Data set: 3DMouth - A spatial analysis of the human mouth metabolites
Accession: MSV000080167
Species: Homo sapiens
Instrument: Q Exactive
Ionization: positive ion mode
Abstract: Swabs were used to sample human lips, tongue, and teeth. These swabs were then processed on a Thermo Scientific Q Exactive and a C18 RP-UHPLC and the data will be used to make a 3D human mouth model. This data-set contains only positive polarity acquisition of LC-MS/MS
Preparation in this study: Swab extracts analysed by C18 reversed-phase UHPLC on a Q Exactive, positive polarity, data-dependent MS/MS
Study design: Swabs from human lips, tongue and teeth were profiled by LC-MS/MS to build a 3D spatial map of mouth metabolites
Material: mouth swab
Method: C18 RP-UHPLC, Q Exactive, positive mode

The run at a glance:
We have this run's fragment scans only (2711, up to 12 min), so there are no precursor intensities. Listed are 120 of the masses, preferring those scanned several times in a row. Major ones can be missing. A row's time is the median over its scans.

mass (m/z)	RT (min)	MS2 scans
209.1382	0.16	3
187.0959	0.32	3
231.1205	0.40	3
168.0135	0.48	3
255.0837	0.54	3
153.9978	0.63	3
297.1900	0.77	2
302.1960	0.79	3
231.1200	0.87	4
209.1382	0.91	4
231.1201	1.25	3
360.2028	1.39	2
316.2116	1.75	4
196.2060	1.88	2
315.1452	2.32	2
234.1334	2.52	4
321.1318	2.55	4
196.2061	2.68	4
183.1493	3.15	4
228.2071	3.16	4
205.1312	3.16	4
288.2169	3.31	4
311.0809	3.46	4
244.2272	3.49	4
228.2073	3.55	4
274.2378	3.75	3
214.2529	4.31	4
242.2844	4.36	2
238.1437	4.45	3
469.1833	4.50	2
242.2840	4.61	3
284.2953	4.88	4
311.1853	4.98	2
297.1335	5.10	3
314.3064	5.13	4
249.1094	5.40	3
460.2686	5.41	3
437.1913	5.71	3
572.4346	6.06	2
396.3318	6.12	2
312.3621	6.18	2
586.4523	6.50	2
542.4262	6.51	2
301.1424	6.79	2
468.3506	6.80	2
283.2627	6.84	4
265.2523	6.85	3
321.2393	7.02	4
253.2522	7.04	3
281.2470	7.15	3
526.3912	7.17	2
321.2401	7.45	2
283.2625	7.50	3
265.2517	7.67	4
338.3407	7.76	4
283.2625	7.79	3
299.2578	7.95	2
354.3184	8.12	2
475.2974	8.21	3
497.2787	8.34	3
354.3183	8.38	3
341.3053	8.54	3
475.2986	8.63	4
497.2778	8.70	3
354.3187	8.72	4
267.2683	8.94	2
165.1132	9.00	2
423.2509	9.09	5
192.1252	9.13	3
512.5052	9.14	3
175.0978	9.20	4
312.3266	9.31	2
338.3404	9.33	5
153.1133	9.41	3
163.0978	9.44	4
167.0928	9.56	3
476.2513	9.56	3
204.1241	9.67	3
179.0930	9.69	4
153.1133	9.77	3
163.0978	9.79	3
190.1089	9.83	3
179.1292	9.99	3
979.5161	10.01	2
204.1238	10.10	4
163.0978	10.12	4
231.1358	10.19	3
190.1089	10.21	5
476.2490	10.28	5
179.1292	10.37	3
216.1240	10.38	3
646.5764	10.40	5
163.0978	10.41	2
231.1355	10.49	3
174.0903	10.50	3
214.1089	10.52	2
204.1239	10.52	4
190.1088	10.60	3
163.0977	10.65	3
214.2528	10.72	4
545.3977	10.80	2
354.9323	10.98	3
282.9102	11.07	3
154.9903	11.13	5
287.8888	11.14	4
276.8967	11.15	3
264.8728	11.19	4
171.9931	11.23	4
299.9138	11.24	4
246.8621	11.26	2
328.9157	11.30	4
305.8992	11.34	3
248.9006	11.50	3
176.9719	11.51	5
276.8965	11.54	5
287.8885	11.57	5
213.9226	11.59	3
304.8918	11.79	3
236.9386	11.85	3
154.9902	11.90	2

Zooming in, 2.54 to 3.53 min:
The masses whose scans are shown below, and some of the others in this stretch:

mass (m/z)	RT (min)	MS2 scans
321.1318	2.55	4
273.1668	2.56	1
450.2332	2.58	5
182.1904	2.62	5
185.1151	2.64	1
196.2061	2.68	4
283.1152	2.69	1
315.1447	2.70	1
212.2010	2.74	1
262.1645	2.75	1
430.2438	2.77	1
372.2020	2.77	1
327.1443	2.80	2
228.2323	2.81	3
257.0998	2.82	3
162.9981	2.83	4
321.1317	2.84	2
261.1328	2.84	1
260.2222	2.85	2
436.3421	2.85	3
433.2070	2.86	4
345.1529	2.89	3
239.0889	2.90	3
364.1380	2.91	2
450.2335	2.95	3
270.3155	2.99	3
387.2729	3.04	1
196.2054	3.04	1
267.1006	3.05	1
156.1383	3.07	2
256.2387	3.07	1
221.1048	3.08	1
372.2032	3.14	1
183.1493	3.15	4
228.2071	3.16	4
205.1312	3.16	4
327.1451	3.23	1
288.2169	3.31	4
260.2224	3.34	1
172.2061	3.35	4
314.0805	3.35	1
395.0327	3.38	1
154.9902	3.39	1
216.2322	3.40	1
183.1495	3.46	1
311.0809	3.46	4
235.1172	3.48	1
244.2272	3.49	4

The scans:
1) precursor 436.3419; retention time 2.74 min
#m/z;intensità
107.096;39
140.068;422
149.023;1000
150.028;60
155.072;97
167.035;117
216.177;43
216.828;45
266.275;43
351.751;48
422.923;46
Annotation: Tentative composition C26H46NO4+. Estimated probability 0.72.
Assigned peaks:
149.023 = C8H5O3+
155.072 = C8H11O3+
167.035 = C8H7O4+
216.177 = C15H22N+

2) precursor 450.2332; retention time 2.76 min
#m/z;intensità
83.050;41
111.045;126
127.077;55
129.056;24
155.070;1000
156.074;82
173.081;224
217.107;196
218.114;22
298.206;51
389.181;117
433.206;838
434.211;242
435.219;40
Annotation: [M+NH4]+ of C20H32O10, probably 1,4,7,14,17,20-hexaoxacyclohexacosane-8,13,21,26-tetrone, O=C1CCCCC(=O)OCCOCCOC(=O)CCCCC(=O)OCCOCCO1. Estimated probability 0.74. Likely class: Carboxylic acids and derivatives.
Assigned peaks:
83.050 = C5H7O+
111.045 = C6H7O2+
127.077 = C7H11O2+
155.070 = C8H11O3+
173.081 = C8H13O4+
217.107 = C10H17O5+
389.181 = C18H29O9+ (C2H7NO lost)
433.206 = C20H33O10+ (NH3 lost)
Possible structures for C20H32O10 [M+NH4]+ (probability):
1,4,7,14,17,20-hexaoxacyclohexacosane-8,13,21,26-tetrone, O=C1CCCCC(=O)OCCOCCOC(=O)CCCCC(=O)OCCOCCO1, p=74%
something else, p=26%

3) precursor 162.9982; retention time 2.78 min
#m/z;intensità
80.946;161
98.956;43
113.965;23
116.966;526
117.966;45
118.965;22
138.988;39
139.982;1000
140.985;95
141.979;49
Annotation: Likely inorganic or metal-containing ion. Estimated probability 0.80.

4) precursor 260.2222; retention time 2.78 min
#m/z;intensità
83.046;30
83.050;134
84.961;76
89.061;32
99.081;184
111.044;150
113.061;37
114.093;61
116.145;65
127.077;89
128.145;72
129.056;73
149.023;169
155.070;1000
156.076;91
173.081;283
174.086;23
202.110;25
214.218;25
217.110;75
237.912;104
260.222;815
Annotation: By mass alone: 128.145 C8H18N+, 116.145 C7H18N+.

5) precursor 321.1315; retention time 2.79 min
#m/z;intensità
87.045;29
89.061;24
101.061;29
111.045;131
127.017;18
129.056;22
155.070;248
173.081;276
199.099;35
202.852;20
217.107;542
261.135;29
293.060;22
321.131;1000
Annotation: Candidate ion formulas, none certain: C17H21O6+, score 0.21; C15H22NaO6+, score 0.14; C12H21N2O8+, score 0.10. By mass alone: 87.045 C4H7O2+.

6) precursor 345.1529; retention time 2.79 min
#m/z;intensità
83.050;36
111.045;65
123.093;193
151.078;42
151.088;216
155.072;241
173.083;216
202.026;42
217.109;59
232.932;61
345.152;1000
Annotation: Tentative composition C14H26NaO8+. A better scan would help confirm this.

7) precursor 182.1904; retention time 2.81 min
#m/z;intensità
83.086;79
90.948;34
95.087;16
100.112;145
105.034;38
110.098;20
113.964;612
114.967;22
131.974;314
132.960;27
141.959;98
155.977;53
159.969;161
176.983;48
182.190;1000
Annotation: Composition C12H24N+; not identified further.

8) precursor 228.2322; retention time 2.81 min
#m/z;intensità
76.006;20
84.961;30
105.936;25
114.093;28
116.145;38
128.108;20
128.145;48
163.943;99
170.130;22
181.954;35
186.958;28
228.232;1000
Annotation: Tentative composition C14H30NO+. A better scan would help confirm this.

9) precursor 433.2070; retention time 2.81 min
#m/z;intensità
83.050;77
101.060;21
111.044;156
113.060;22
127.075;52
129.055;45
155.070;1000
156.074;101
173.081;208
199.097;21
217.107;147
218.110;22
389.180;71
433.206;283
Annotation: [M+H]+ of C20H32O10; best candidate, uncertain: 1,4,7,14,17,20-hexaoxacyclohexacosane-8,13,21,26-tetrone, O=C1CCCCC(=O)OCCOCCOC(=O)CCCCC(=O)OCCOCCO1. Estimated probability 0.67.
Assigned peaks:
83.050 = C5H7O+
111.044 = C6H7O2+
127.075 = C7H11O2+
129.055 = C6H9O3+
155.070 = C8H11O3+
173.081 = C8H13O4+
217.107 = C10H17O5+
389.180 = C18H29O9+ (C2H4O lost)
433.206 = C20H33O10+ precursor
Possible structures for C20H32O10 [M+H]+ (probability):
1,4,7,14,17,20-hexaoxacyclohexacosane-8,13,21,26-tetrone, O=C1CCCCC(=O)OCCOCCOC(=O)CCCCC(=O)OCCOCCO1, p=67%
something else, p=33%

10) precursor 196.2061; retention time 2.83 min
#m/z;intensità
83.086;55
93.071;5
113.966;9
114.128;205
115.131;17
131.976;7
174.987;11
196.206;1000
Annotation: [M+H]+ of C13H25N, probably N,N-Dicyclohexylmethylamine, CN(C1CCCCC1)C1CCCCC1. Estimated probability 0.88.
Assigned peaks:
83.086 = C6H11+
114.128 = C7H16N+ (C6H10 lost)
196.206 = C13H26N+ precursor
Possible structures for C13H25N [M+H]+ (probability):
N,N-Dicyclohexylmethylamine, CN(C1CCCCC1)C1CCCCC1, p=88%
N-hept-6-enylcyclohexanamine, C=CCCCCCNC1CCCCC1, p=5%
something else, p=7%

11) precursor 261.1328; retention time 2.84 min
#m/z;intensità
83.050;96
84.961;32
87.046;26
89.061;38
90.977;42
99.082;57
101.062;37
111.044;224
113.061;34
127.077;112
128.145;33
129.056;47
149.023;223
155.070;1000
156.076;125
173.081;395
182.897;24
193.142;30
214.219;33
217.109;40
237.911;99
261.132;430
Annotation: Reads as magnesium adduct ion (MgC12H19N3O2+). Estimated probability 0.65.

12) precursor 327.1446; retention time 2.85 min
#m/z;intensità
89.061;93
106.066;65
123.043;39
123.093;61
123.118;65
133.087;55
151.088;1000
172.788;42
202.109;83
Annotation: Tentative composition C16H23O7+. Another ion of the same compound would help confirm this. Some main peaks are unassigned, so the spectrum may be mixed.

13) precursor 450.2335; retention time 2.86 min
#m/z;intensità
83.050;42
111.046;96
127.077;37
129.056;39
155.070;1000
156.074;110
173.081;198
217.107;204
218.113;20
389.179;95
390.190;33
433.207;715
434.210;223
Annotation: [M+NH4]+ of C20H32O10, probably 1,4,7,14,17,20-hexaoxacyclohexacosane-8,13,21,26-tetrone, O=C1CCCCC(=O)OCCOCCOC(=O)CCCCC(=O)OCCOCCO1. Estimated probability 0.74. Likely class: Carboxylic acids and derivatives.
Assigned peaks:
83.050 = C5H7O+
111.046 = C6H7O2+
155.070 = C8H11O3+
173.081 = C8H13O4+
217.107 = C10H17O5+
389.179 = C18H29O9+ (C2H7NO lost)
433.207 = C20H33O10+ (NH3 lost)
Possible structures for C20H32O10 [M+NH4]+ (probability):
1,4,7,14,17,20-hexaoxacyclohexacosane-8,13,21,26-tetrone, O=C1CCCCC(=O)OCCOCCOC(=O)CCCCC(=O)OCCOCCO1, p=74%
something else, p=26%

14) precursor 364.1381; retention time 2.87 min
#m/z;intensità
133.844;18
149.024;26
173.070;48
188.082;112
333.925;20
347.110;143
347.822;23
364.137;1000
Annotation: Candidate ion formulas, none certain: C13H22N3O9+, score 0.19. Precursor loses NH3 to 347.110.

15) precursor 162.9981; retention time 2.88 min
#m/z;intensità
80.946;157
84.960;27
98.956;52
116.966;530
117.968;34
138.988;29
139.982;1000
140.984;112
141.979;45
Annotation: Likely inorganic or metal-containing ion. Estimated probability 0.80.

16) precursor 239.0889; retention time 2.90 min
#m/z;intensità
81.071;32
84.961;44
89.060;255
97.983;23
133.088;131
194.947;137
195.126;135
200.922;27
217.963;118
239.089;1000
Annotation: Composition C10H16NaO5+; not identified further. Another ion of the same compound would help confirm this.

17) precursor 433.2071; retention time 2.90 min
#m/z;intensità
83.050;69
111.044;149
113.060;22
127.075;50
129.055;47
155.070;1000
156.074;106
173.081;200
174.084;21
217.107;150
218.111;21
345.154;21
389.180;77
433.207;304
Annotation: [M+H]+ of C20H32O10; best candidate, uncertain: 1,4,7,14,17,20-hexaoxacyclohexacosane-8,13,21,26-tetrone, O=C1CCCCC(=O)OCCOCCOC(=O)CCCCC(=O)OCCOCCO1. Estimated probability 0.67.
Assigned peaks:
83.050 = C5H7O+
111.044 = C6H7O2+
127.075 = C7H11O2+
129.055 = C6H9O3+
155.070 = C8H11O3+
173.081 = C8H13O4+
217.107 = C10H17O5+
389.180 = C18H29O9+ (C2H4O lost)
433.207 = C20H33O10+ precursor
Possible structures for C20H32O10 [M+H]+ (probability):
1,4,7,14,17,20-hexaoxacyclohexacosane-8,13,21,26-tetrone, O=C1CCCCC(=O)OCCOCCOC(=O)CCCCC(=O)OCCOCCO1, p=67%
something else, p=33%

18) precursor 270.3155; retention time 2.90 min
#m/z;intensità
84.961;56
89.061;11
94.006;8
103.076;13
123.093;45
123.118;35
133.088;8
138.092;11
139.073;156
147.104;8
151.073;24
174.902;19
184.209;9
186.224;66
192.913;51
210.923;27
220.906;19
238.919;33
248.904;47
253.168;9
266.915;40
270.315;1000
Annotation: Tentative composition C18H40N+. A better scan would help confirm this.

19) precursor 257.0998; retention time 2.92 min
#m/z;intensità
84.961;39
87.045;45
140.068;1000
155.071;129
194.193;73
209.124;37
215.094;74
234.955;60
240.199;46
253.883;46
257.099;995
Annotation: Composition C10H18NaO6+; not identified further. Another ion of the same compound would help confirm this.

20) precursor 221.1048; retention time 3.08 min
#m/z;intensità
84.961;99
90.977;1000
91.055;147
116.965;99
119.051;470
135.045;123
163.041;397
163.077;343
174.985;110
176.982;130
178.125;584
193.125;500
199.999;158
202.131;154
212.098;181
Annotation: Composition C10H18KN2O+; not identified further. Another ion of the same compound would help confirm this. Some main peaks are unassigned, so the spectrum may be mixed.

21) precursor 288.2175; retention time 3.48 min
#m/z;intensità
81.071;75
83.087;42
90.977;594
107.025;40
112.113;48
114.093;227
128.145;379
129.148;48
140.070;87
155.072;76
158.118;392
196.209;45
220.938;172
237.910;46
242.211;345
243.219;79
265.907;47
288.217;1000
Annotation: Composition C15H30NO4+; not identified further. Estimated probability 0.98. Likely class: Carboxylic acids and derivatives. A better scan would help confirm this.
Assigned peaks:
81.071 = C6H9+
83.087 = C6H11+
112.113 = C7H14N+
114.093 = C6H12NO+
128.145 = C8H18N+
140.070 = C7H10NO2+
155.072 = C8H11O3+
158.118 = C8H16NO2+
242.211 = C14H28NO2+ (CH2O2 lost)
288.217 = C15H30NO4+ precursor

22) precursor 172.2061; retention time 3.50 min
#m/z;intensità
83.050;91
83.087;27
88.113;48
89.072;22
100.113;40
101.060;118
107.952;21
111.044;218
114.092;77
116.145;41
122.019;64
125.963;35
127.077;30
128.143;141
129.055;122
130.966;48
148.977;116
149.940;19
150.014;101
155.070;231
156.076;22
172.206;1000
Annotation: Tentative composition C11H26N+. This spectrum alone may not be enough to confirm it.

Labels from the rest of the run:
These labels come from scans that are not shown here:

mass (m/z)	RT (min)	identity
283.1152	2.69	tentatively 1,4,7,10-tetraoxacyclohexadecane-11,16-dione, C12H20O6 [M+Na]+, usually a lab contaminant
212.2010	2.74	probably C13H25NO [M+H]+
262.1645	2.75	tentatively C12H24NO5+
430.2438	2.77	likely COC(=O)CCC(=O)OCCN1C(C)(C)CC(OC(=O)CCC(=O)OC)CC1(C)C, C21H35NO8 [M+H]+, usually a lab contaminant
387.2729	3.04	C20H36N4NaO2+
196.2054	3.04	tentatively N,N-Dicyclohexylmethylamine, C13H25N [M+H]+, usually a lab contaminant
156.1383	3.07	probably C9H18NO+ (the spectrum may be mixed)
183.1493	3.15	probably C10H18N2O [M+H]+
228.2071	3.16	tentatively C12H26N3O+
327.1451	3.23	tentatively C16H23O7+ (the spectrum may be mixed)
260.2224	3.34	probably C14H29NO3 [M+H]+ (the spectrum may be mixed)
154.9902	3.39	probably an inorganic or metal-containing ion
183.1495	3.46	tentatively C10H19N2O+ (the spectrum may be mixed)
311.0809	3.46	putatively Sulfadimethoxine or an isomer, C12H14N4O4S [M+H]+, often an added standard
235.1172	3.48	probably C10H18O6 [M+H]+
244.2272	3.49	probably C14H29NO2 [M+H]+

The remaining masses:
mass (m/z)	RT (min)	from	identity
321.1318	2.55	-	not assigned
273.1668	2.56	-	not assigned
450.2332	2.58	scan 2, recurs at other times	likely 1,4,7,14,17,20-hexaoxacyclohexacosane-8,13,21,26-tetrone, C20H32O10 [M+NH4]+, usually a lab contaminant (perhaps background, or a peak's tail)
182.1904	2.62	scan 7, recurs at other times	probably C12H24N+ (perhaps background, or a peak's tail)
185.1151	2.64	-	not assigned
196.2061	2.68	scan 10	likely N,N-Dicyclohexylmethylamine, C13H25N [M+H]+, usually a lab contaminant
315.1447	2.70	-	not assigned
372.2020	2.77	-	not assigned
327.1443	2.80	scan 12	tentatively C16H23O7+ (the spectrum may be mixed)
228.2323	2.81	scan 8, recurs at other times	tentatively C14H30NO+ (perhaps background, or a peak's tail)
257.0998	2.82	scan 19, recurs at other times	probably C10H18NaO6+ (perhaps background, or a peak's tail)
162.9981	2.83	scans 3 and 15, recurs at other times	probably an inorganic or metal-containing ion (perhaps background, or a peak's tail)
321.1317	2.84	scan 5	not assigned
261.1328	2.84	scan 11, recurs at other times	probably a magnesium adduct ion (perhaps background, or a peak's tail)
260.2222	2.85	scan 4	not assigned
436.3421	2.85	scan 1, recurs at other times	tentatively C26H46NO4+ (perhaps background, or a peak's tail)
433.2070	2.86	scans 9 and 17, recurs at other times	tentatively 1,4,7,14,17,20-hexaoxacyclohexacosane-8,13,21,26-tetrone, C20H32O10 [M+H]+, usually a lab contaminant (perhaps background, or a peak's tail)
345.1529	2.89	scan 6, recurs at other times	tentatively C14H26NaO8+ (perhaps background, or a peak's tail)
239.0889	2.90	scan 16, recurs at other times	probably C10H16NaO5+ (perhaps background, or a peak's tail)
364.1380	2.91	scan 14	not assigned
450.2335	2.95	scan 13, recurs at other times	likely 1,4,7,14,17,20-hexaoxacyclohexacosane-8,13,21,26-tetrone, C20H32O10 [M+NH4]+, usually a lab contaminant (perhaps background, or a peak's tail)
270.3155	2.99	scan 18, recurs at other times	tentatively C18H40N+ (perhaps background, or a peak's tail)
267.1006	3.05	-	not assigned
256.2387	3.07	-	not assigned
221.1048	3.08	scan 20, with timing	probably [M+K]+ of the molecule that gives 183.1493 (C10H18N2O)
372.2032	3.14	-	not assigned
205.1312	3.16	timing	probably [M+Na]+ of the molecule that gives 183.1493 (C10H18N2O)
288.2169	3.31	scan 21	probably C15H30NO4+
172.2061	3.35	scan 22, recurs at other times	tentatively C11H26N+ (perhaps background, or a peak's tail)
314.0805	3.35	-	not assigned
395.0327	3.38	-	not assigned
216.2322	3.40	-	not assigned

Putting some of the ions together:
- At 3.15 min, 3 masses probably come from one molecule, C10H18N2O: 183.1493 [M+H]+, 205.1312 [M+Na]+ and 221.1048 [M+K]+.